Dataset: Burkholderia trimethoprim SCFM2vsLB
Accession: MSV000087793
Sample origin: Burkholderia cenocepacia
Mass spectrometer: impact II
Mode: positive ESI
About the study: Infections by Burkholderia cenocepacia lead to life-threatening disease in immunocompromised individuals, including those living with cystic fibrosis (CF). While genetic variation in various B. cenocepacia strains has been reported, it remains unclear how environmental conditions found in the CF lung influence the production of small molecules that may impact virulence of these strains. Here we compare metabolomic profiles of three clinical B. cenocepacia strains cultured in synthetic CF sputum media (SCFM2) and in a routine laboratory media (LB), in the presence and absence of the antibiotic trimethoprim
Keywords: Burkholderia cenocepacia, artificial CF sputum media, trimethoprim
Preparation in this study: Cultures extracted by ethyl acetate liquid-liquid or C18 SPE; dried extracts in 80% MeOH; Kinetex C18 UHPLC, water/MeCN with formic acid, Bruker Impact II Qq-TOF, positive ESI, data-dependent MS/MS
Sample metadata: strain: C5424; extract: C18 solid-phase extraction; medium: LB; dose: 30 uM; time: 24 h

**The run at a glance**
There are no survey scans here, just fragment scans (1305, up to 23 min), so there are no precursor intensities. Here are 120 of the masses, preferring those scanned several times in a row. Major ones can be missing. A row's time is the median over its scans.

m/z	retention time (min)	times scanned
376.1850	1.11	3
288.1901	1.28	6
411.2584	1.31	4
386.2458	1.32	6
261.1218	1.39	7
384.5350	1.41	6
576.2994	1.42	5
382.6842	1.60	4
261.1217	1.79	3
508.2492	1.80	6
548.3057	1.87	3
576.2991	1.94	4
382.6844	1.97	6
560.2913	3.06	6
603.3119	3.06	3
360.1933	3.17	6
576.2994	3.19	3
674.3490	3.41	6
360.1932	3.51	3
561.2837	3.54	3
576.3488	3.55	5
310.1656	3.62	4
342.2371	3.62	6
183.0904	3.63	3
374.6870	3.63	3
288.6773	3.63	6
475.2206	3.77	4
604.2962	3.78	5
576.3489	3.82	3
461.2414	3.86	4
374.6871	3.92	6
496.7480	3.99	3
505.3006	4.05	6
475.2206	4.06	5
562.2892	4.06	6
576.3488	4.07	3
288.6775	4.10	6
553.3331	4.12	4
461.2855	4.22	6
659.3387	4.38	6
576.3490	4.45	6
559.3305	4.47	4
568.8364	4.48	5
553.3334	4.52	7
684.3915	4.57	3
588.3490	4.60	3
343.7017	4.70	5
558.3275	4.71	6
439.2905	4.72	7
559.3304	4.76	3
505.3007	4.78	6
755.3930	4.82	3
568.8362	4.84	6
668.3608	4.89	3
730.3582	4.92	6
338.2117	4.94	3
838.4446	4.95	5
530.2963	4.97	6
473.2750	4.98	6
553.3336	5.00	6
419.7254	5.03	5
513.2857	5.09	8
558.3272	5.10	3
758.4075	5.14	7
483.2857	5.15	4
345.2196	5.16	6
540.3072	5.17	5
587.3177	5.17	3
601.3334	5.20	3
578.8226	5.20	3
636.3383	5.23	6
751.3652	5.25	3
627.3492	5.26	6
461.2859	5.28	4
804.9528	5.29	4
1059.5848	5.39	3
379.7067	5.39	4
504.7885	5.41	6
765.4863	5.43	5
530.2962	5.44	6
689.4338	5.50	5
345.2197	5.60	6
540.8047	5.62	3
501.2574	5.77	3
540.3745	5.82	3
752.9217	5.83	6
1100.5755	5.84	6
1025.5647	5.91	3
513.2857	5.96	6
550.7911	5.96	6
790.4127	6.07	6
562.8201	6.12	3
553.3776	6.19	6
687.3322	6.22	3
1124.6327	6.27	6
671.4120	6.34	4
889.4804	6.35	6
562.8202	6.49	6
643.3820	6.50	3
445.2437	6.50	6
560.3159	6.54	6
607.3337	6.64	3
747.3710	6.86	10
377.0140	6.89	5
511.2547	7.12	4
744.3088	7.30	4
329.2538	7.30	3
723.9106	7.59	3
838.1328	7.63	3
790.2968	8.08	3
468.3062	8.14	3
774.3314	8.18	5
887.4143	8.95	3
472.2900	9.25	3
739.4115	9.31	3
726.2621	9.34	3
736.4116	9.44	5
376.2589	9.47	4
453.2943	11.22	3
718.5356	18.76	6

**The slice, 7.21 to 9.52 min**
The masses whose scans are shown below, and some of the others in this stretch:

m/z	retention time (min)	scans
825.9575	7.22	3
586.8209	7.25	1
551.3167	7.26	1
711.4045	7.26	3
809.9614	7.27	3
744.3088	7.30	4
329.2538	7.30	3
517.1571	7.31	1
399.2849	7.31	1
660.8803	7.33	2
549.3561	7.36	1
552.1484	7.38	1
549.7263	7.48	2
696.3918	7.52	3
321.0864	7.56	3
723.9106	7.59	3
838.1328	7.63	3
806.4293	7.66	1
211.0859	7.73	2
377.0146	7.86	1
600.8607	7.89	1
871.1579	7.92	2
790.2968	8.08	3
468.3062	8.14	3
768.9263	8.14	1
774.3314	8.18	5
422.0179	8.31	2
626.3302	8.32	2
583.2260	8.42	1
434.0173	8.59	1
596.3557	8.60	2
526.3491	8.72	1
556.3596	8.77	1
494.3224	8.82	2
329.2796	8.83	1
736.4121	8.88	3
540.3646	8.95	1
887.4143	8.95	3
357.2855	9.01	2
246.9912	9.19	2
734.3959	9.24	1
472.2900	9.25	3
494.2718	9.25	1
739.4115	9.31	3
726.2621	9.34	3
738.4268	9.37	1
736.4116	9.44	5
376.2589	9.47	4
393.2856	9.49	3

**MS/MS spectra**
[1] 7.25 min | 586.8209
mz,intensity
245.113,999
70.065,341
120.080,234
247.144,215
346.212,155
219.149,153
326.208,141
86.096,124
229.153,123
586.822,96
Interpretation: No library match. No confident formula. Small ions: 120.080 C8H10N+, 86.096 C5H12N+, 70.065 C4H8N+. Possible markers: 120.080 (phenylalanine immonium), 70.065 (proline immonium).

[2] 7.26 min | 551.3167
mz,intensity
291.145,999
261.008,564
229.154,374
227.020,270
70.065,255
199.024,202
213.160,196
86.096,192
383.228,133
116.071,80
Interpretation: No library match. No confident formula. Small ions: 116.071 C5H10NO2+, 86.096 C5H12N+, 70.065 C4H8N+. Possible markers: 86.096 (leucine or isoleucine immonium), 70.065 (proline immonium).

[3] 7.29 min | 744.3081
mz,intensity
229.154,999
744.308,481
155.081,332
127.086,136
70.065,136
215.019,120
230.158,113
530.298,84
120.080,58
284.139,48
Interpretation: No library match. No confident formula. Small ions: 120.080 C8H10N+, 70.065 C4H8N+.

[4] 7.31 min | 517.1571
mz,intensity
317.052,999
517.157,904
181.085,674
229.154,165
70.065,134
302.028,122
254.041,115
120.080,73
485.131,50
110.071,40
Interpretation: Tentative composition C24H29N4O5S2+. This scan alone may not settle the call. (p = 0.75).
Peaks: 70.065 C4H8N+; 110.071 C5H8N3+; 120.080 C8H10N+; 181.085 C10H13O3+; 229.154 C11H21N2O3+; 254.041 C10H12N3OS2+; 302.028 C15H12NO2S2+; 485.131 C23H25N4O4S2+ (loss of CH4O); 517.157 C24H29N4O5S2+ (precursor)

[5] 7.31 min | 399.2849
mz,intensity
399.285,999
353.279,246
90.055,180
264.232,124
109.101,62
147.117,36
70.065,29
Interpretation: C21H39N2O5+; most likely C21H38N2O5 as [M+H]+. No structure assigned. (p = 0.74). Class: Carboxylic acids and derivatives.
Peaks: 70.065 C4H8N+; 90.055 C3H8NO2+; 109.101 C8H13+; 147.117 C11H15+; 264.232 C17H30NO+; 353.279 C20H37N2O3+ (loss of CH2O2); 399.285 C21H39N2O5+ (precursor)

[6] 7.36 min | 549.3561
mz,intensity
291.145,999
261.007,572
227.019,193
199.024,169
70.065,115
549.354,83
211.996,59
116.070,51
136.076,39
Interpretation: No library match. No confident formula. Small ions: 116.070 C5H10NO2+, 70.065 C4H8N+.

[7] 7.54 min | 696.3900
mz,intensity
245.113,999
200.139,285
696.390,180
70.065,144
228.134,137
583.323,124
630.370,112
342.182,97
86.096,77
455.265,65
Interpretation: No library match. No confident formula. Small ions: 86.096 C5H12N+, 70.065 C4H8N+.

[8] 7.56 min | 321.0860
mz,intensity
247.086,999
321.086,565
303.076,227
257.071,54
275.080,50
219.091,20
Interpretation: C18H13N2O4+; most likely C18H12N2O4 as [M+H]+. No structure assigned. (p = 0.72).
Peaks: 247.086 C16H11N2O+ (loss of C2H2O3); 257.071 C17H9N2O+ (loss of CH2O2 + H2O); 275.080 C17H11N2O2+ (loss of CH2O2); 303.076 C18H11N2O3+ (loss of H2O); 321.086 C18H13N2O4+ (precursor)

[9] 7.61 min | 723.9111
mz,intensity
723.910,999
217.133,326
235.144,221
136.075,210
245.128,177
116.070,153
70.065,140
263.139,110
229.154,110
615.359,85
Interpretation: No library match. No confident formula. Small ions: 116.070 C5H10NO2+, 70.065 C4H8N+. Possible markers: 70.065 (proline immonium).

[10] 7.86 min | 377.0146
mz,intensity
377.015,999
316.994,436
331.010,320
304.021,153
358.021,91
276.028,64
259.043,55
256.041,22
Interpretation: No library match. No confident formula. Losses from the precursor: CH2O2 to 331.010, C2H4O2 to 316.994.

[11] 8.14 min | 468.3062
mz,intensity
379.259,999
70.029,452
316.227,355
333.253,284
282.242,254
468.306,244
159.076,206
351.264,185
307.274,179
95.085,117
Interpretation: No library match. Ranked ion formulas (unconfirmed): C24H42N3O6+, score 0.11. Small ions: 95.085 C7H11+, 70.029 C3H4NO+.

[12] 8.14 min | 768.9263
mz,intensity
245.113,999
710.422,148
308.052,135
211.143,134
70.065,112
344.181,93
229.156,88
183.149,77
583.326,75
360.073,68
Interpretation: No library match. No confident formula. Small ions: 70.065 C4H8N+.

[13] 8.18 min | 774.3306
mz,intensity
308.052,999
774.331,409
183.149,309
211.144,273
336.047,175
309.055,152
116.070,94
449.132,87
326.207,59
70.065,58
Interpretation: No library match. No confident formula. Small ions: 116.070 C5H10NO2+, 70.065 C4H8N+.

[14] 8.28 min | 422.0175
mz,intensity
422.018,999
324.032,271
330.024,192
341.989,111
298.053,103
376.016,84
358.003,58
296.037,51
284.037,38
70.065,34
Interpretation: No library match. Ranked ion formulas (unconfirmed): C17H13ClN3O6S+, score 0.08. Losses from the precursor: CH2O2 + H2O to 358.003. Small ions: 70.065 C4H8N+.

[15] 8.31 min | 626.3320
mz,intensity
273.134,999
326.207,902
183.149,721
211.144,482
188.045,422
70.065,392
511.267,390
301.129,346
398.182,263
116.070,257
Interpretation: C31H44N7O7+; most likely C31H43N7O7 as [M+H]+. No structure assigned. (p = 0.74).
Peaks: 70.065 C4H8N+; 116.070 C5H10NO2+; 183.149 C10H19N2O+; 188.045 C9H6N3O2+; 211.144 C11H19N2O2+; 398.182 C20H24N5O4+

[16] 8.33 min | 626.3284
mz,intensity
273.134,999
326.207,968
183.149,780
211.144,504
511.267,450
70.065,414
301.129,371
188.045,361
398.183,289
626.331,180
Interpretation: C31H44N7O7+; most likely C31H43N7O7 as [M+H]+. No structure assigned. (p = 0.74).
Peaks: 70.065 C4H8N+; 183.149 C10H19N2O+; 188.045 C9H6N3O2+; 211.144 C11H19N2O2+; 398.183 C20H24N5O4+; 626.331 C31H44N7O7+ (precursor)

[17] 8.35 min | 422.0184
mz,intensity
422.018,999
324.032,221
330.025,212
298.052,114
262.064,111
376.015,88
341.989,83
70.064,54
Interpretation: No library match. Ranked ion formulas (unconfirmed): C17H13ClN3O6S+, score 0.12. Losses from the precursor: CH2O2 to 376.015. Small ions: 70.064 C4H8N+. Possible markers: 70.064 (proline immonium).

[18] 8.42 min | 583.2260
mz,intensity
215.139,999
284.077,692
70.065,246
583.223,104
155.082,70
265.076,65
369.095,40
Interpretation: Tentative composition C26H39N4O7S2+. (p = 0.51).
Peaks: 70.065 C4H8N+; 155.082 C7H11N2O2+; 215.139 C10H19N2O3+; 583.223 C26H39N4O7S2+ (precursor)

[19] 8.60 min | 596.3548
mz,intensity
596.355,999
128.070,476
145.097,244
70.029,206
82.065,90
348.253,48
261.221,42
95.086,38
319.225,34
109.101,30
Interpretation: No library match. No confident formula. Small ions: 109.101 C8H13+, 95.086 C7H11+, 70.029 C3H4NO+.

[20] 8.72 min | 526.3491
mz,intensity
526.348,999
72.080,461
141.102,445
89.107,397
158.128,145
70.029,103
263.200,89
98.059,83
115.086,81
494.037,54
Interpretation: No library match. No confident formula. Small ions: 115.086 C5H11N2O+, 89.107 C4H13N2+, 72.080 C4H10N+, 70.029 C3H4NO+.

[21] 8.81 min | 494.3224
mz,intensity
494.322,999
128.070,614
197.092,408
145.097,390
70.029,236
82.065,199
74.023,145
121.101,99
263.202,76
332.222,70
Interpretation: Tentative composition C26H44N3O6+. (p = 0.82).
Peaks: 70.029 C3H4NO+; 74.023 C2H4NO2+; 82.065 C5H8N+; 121.101 C9H13+; 128.070 C6H10NO2+; 145.097 C6H13N2O2+; 197.092 C9H13N2O3+; 263.202 C17H27O2+; 332.222 C20H30NO3+; 494.322 C26H44N3O6+ (precursor)

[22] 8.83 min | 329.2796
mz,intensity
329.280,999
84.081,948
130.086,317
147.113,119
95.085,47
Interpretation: Tentatively Lauroyl Lysine, CCCCCCCCCCCC(=O)NCCCCC(N)C(=O)O or a related isomer (C18H36N2O3, [M+H]+). (p = 0.64). Class: Carboxylic acids and derivatives.
Peaks: 84.081 C5H10N+; 95.085 C7H11+; 130.086 C6H12NO2+; 147.113 C6H15N2O2+; 329.280 C18H37N2O3+ (precursor)

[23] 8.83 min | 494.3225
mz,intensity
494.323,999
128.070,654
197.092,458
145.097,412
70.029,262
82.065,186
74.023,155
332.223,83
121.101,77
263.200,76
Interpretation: Tentative composition C26H44N3O6+. (p = 0.82).
Peaks: 70.029 C3H4NO+; 74.023 C2H4NO2+; 82.065 C5H8N+; 121.101 C9H13+; 128.070 C6H10NO2+; 145.097 C6H13N2O2+; 197.092 C9H13N2O3+; 263.200 C17H27O2+; 332.223 C20H30NO3+; 494.323 C26H44N3O6+ (precursor)

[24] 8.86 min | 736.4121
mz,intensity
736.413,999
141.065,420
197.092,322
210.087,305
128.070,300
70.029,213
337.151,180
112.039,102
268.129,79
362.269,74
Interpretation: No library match. No confident formula. Small ions: 112.039 C5H6NO2+, 70.029 C3H4NO+.

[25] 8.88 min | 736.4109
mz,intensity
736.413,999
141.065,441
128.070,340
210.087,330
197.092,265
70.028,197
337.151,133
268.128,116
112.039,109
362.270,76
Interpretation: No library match. No confident formula. Small ions: 112.039 C5H6NO2+, 70.028 C3H4NO+.

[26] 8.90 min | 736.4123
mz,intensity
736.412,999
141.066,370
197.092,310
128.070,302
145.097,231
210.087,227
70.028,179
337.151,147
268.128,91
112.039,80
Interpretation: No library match. No confident formula. Small ions: 112.039 C5H6NO2+, 70.028 C3H4NO+.

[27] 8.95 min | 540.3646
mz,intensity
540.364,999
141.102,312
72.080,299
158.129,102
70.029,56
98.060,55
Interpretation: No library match. No confident formula. Small ions: 72.080 C4H10N+, 70.029 C3H4NO+.

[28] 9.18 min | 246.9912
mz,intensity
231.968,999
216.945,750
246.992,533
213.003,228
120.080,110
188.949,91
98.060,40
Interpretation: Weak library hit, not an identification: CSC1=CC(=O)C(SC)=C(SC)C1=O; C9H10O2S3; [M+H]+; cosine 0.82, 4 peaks. Ranked ion formulas (unconfirmed): C8H7O7S+, score 0.12; C10H9Cl2O3+, score 0.08. Losses from the precursor: H2S to 213.003.

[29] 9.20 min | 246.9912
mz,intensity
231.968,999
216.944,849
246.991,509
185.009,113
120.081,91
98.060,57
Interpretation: Tentatively CSC1=CC(=O)C(SC)=C(SC)C1=O or a related isomer (C9H10O2S3, [M+H]+). (p = 0.64). Class: Organooxygen compounds.
Peaks: 185.009 C8H9OS2+ (loss of CH2OS); 216.944 C7H5O2S3+ (loss of C2H6); 246.991 C9H11O2S3+ (precursor)
Candidates for C9H10O2S3 [M+H]+, with the chance of each: CSC1=CC(=O)C(SC)=C(SC)C1=O (43%); other (57%)

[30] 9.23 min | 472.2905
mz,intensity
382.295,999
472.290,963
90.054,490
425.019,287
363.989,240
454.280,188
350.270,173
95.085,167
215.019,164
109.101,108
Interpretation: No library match. Ranked ion formulas (unconfirmed): C24H42NO8+, score 0.68. The first would be C24H41NO8 as [M+H]+. Under C24H42NO8+: assigned product ions: 454.280 C24H40NO7+, 382.295 C22H40NO4+, 350.270 C21H36NO3+, 215.019 C8H7O7+, 109.101 C8H13+, 95.085 C7H11+, 90.054 C3H8NO2+. Losses from the precursor: H2O to 454.280.

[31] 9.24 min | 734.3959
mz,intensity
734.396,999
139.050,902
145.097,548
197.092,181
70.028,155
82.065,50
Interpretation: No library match. No confident formula. Small ions: 82.065 C5H8N+, 70.028 C3H4NO+.

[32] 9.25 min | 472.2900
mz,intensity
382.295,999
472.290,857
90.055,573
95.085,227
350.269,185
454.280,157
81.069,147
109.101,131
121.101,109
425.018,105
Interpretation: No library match. Ranked ion formulas (unconfirmed): C24H42NO8+, score 0.75. The first would be C24H41NO8 as [M+H]+. Under C24H42NO8+: fragment formulas: 454.280 C24H40NO7+, 382.295 C22H40NO4+, 350.269 C21H36NO3+, 121.101 C9H13+, 109.101 C8H13+, 95.085 C7H11+, 90.055 C3H8NO2+, 81.069 C6H9+. Losses from the precursor: H2O to 454.280.

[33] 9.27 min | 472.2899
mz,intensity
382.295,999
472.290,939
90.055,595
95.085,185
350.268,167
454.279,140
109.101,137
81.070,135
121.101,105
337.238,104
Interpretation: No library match. Ranked ion formulas (unconfirmed): C24H42NO8+, score 0.72. Under C24H42NO8+: assigned ions: 454.279 C24H40NO7+, 382.295 C22H40NO4+, 350.268 C21H36NO3+, 337.238 C20H33O4+, 121.101 C9H13+, 109.101 C8H13+, 95.085 C7H11+, 90.055 C3H8NO2+, 81.070 C6H9+. Losses from the precursor: H2O to 454.279.

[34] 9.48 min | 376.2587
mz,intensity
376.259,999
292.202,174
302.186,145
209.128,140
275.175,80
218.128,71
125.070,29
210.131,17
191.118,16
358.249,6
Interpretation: [M+H]+ of C21H33N3O3; best candidate, uncertain: CC(C)(C)C(=O)Nc1cc(NC(=O)C(C)(C)C)cc(NC(=O)C(C)(C)C)c1. (p = 0.69). Class: Benzene and substituted derivatives.
Peaks: 125.070 C6H9N2O+; 191.118 C11H15N2O+; 209.128 C11H17N2O2+; 218.128 C12H16N3O+; 275.175 C16H23N2O2+; 292.202 C16H26N3O2+ (loss of C5H8O); 302.186 C17H24N3O2+ (loss of C4H10O); 376.259 C21H34N3O3+ (precursor)
Candidates for C21H33N3O3 [M+H]+, with the chance of each: CC(C)(C)C(=O)Nc1cc(NC(=O)C(C)(C)C)cc(NC(=O)C(C)(C)C)c1 (69%); other (31%)

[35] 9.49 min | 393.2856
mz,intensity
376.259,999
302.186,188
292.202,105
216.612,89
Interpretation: Elutes with scan 34, and together they fit one molecule, C21H33N3O3, as [M+H]+ there and [M+NH4]+ here. [M+NH4]+ of C21H33N3O3; best candidate, uncertain: CC(C)(C)C(=O)Nc1cc(NC(=O)C(C)(C)C)cc(NC(=O)C(C)(C)C)c1. (p = 0.65).
Peaks: 292.202 C16H26N3O2+; 376.259 C21H34N3O3+ (loss of NH3)
Candidates for C21H33N3O3 [M+NH4]+, with the chance of each: CC(C)(C)C(=O)Nc1cc(NC(=O)C(C)(C)C)cc(NC(=O)C(C)(C)C)c1 (65%); other (35%)

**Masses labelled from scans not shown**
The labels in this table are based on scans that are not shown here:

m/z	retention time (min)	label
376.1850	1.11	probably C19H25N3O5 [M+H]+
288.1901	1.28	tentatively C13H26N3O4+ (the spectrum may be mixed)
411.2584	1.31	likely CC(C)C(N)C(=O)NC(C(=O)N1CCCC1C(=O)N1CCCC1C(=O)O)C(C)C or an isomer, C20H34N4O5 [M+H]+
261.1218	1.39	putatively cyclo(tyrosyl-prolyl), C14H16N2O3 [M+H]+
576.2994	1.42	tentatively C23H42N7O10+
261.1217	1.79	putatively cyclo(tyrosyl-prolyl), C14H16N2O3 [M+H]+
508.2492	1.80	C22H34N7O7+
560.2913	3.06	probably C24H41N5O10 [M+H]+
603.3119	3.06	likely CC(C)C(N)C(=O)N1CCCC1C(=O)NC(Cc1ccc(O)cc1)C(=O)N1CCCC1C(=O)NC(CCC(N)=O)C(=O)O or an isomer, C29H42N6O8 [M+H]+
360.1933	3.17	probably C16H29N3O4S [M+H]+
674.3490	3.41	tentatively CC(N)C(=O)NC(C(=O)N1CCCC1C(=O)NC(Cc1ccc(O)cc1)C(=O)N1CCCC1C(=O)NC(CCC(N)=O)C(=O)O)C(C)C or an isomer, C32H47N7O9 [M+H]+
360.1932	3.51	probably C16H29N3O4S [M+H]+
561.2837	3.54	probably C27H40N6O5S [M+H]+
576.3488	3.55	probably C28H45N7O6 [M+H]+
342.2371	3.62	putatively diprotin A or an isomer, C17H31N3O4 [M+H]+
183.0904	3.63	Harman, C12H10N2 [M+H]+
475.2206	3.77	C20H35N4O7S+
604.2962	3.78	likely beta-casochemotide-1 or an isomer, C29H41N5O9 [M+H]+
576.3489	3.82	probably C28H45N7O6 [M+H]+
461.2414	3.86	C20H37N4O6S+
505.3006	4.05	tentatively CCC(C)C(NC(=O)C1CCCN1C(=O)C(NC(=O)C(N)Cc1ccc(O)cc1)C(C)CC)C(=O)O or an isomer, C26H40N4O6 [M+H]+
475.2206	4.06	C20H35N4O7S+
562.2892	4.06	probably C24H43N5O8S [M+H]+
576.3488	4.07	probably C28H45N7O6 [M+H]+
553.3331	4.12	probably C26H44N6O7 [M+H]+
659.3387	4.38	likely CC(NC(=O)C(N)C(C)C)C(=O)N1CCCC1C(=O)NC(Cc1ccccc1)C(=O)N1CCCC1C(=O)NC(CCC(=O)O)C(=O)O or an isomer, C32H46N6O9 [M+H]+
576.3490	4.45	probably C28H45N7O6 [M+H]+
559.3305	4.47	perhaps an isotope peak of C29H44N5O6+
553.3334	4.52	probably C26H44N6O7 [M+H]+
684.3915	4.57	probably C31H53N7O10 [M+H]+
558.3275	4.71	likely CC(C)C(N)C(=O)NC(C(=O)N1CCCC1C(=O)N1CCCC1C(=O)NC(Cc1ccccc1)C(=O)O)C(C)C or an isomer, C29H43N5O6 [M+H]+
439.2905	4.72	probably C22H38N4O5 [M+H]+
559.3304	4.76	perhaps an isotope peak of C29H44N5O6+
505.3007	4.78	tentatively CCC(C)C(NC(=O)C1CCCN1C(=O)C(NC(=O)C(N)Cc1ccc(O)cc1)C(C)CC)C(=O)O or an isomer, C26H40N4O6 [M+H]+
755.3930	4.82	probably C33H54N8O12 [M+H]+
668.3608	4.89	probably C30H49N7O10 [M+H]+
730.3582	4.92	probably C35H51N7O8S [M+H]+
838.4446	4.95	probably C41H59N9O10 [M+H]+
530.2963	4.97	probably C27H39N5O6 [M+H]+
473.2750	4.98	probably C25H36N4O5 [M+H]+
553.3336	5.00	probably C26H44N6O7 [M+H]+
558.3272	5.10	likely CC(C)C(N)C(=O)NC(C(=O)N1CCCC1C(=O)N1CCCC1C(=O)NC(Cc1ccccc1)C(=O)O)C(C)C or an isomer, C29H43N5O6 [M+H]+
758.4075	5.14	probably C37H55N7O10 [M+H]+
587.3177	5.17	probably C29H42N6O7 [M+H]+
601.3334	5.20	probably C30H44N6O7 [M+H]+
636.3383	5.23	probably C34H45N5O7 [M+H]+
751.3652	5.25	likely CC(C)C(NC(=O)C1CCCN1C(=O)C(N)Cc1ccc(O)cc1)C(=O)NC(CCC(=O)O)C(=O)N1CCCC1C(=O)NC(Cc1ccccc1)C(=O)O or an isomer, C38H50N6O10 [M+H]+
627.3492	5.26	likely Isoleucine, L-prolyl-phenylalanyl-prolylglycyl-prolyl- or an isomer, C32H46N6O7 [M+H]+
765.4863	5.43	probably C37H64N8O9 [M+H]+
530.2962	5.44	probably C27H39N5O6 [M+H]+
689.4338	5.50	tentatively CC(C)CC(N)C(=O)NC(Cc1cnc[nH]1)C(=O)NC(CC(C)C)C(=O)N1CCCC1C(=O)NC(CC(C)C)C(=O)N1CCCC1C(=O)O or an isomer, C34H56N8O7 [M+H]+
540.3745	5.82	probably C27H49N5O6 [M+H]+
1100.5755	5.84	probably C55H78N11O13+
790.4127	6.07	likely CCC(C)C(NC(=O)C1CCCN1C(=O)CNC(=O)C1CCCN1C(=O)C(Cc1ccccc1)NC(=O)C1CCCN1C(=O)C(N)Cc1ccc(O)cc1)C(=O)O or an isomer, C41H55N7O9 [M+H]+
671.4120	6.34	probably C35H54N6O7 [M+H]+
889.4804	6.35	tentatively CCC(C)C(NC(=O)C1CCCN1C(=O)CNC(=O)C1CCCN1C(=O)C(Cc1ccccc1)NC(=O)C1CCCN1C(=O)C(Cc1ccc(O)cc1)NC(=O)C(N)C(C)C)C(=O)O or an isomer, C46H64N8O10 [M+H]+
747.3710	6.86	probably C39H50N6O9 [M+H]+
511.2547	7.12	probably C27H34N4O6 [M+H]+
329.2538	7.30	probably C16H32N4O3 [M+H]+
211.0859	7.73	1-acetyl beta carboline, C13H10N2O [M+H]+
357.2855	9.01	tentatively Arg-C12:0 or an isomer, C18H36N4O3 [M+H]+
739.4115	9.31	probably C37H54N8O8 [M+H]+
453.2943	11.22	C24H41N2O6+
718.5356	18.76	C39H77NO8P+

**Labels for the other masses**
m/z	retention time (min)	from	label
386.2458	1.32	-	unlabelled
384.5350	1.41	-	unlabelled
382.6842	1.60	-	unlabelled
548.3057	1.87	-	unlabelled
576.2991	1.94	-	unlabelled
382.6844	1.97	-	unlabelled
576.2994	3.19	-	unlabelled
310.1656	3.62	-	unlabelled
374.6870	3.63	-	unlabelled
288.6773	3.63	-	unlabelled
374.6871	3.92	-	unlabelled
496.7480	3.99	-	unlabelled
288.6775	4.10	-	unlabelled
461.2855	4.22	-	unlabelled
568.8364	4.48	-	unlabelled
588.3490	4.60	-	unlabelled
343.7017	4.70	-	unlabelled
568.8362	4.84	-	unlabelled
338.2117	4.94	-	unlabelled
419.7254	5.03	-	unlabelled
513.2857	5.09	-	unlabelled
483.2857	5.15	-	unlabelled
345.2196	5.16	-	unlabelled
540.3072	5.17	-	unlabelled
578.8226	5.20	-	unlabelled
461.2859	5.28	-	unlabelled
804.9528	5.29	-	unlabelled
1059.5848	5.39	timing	probably [2M+H]+ of the molecule that gives 530.2962 (C27H39N5O6)
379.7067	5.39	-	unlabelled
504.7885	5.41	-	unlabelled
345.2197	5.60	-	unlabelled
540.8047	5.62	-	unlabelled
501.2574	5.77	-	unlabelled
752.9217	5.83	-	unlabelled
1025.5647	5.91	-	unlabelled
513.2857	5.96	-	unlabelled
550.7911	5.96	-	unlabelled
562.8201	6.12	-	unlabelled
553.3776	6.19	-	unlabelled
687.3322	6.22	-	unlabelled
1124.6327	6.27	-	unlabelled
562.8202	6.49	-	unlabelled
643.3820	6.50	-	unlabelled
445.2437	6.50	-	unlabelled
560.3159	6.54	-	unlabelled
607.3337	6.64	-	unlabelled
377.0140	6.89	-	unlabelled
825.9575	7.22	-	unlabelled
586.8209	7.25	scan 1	unlabelled
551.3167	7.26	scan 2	unlabelled
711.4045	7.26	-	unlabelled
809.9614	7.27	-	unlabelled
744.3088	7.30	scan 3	unlabelled
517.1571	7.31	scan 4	tentatively C24H29N4O5S2+
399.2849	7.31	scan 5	probably C21H38N2O5 [M+H]+
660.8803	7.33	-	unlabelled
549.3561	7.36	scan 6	unlabelled
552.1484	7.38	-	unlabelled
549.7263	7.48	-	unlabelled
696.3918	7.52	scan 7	unlabelled
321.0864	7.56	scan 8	probably C18H12N2O4 [M+H]+
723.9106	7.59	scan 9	unlabelled
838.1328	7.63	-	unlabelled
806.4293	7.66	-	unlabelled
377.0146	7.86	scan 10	unlabelled
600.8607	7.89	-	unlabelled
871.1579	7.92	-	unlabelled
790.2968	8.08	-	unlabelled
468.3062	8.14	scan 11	unlabelled
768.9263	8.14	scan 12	unlabelled
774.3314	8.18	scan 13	unlabelled
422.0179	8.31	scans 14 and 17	unlabelled
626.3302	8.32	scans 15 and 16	probably C31H43N7O7 [M+H]+
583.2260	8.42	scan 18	tentatively C26H39N4O7S2+
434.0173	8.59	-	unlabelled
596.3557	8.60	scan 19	unlabelled
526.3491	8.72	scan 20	unlabelled
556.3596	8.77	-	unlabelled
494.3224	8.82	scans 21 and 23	tentatively C26H44N3O6+
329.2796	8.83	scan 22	tentatively Lauroyl Lysine or an isomer, C18H36N2O3 [M+H]+
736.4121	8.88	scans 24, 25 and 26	unlabelled
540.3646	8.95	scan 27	unlabelled
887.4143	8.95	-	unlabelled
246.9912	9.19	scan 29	tentatively CSC1=CC(=O)C(SC)=C(SC)C1=O or an isomer, C9H10O2S3 [M+H]+
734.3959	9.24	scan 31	unlabelled
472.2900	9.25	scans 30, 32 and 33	unlabelled
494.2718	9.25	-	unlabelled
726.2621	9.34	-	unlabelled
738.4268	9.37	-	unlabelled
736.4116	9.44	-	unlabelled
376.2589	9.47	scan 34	tentatively CC(C)(C)C(=O)Nc1cc(NC(=O)C(C)(C)C)cc(NC(=O)C(C)(C)C)c1, C21H33N3O3 [M+H]+, usually a lab contaminant
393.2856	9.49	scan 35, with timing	probably [M+NH4]+ of the molecule that gives 376.2589 (C21H33N3O3), usually a lab contaminant

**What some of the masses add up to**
- At 5.44 min, 2 masses probably come from one molecule, C27H39N5O6: 530.2962 [M+H]+ and 1059.5848 [2M+H]+.
- At 9.47 min, 2 masses probably come from one molecule, tentatively CC(C)(C)C(=O)Nc1cc(NC(=O)C(C)(C)C)cc(NC(=O)C(C)(C)C)c1 (C21H33N3O3), usually a lab contaminant: 376.2589 [M+H]+ and 393.2856 [M+NH4]+.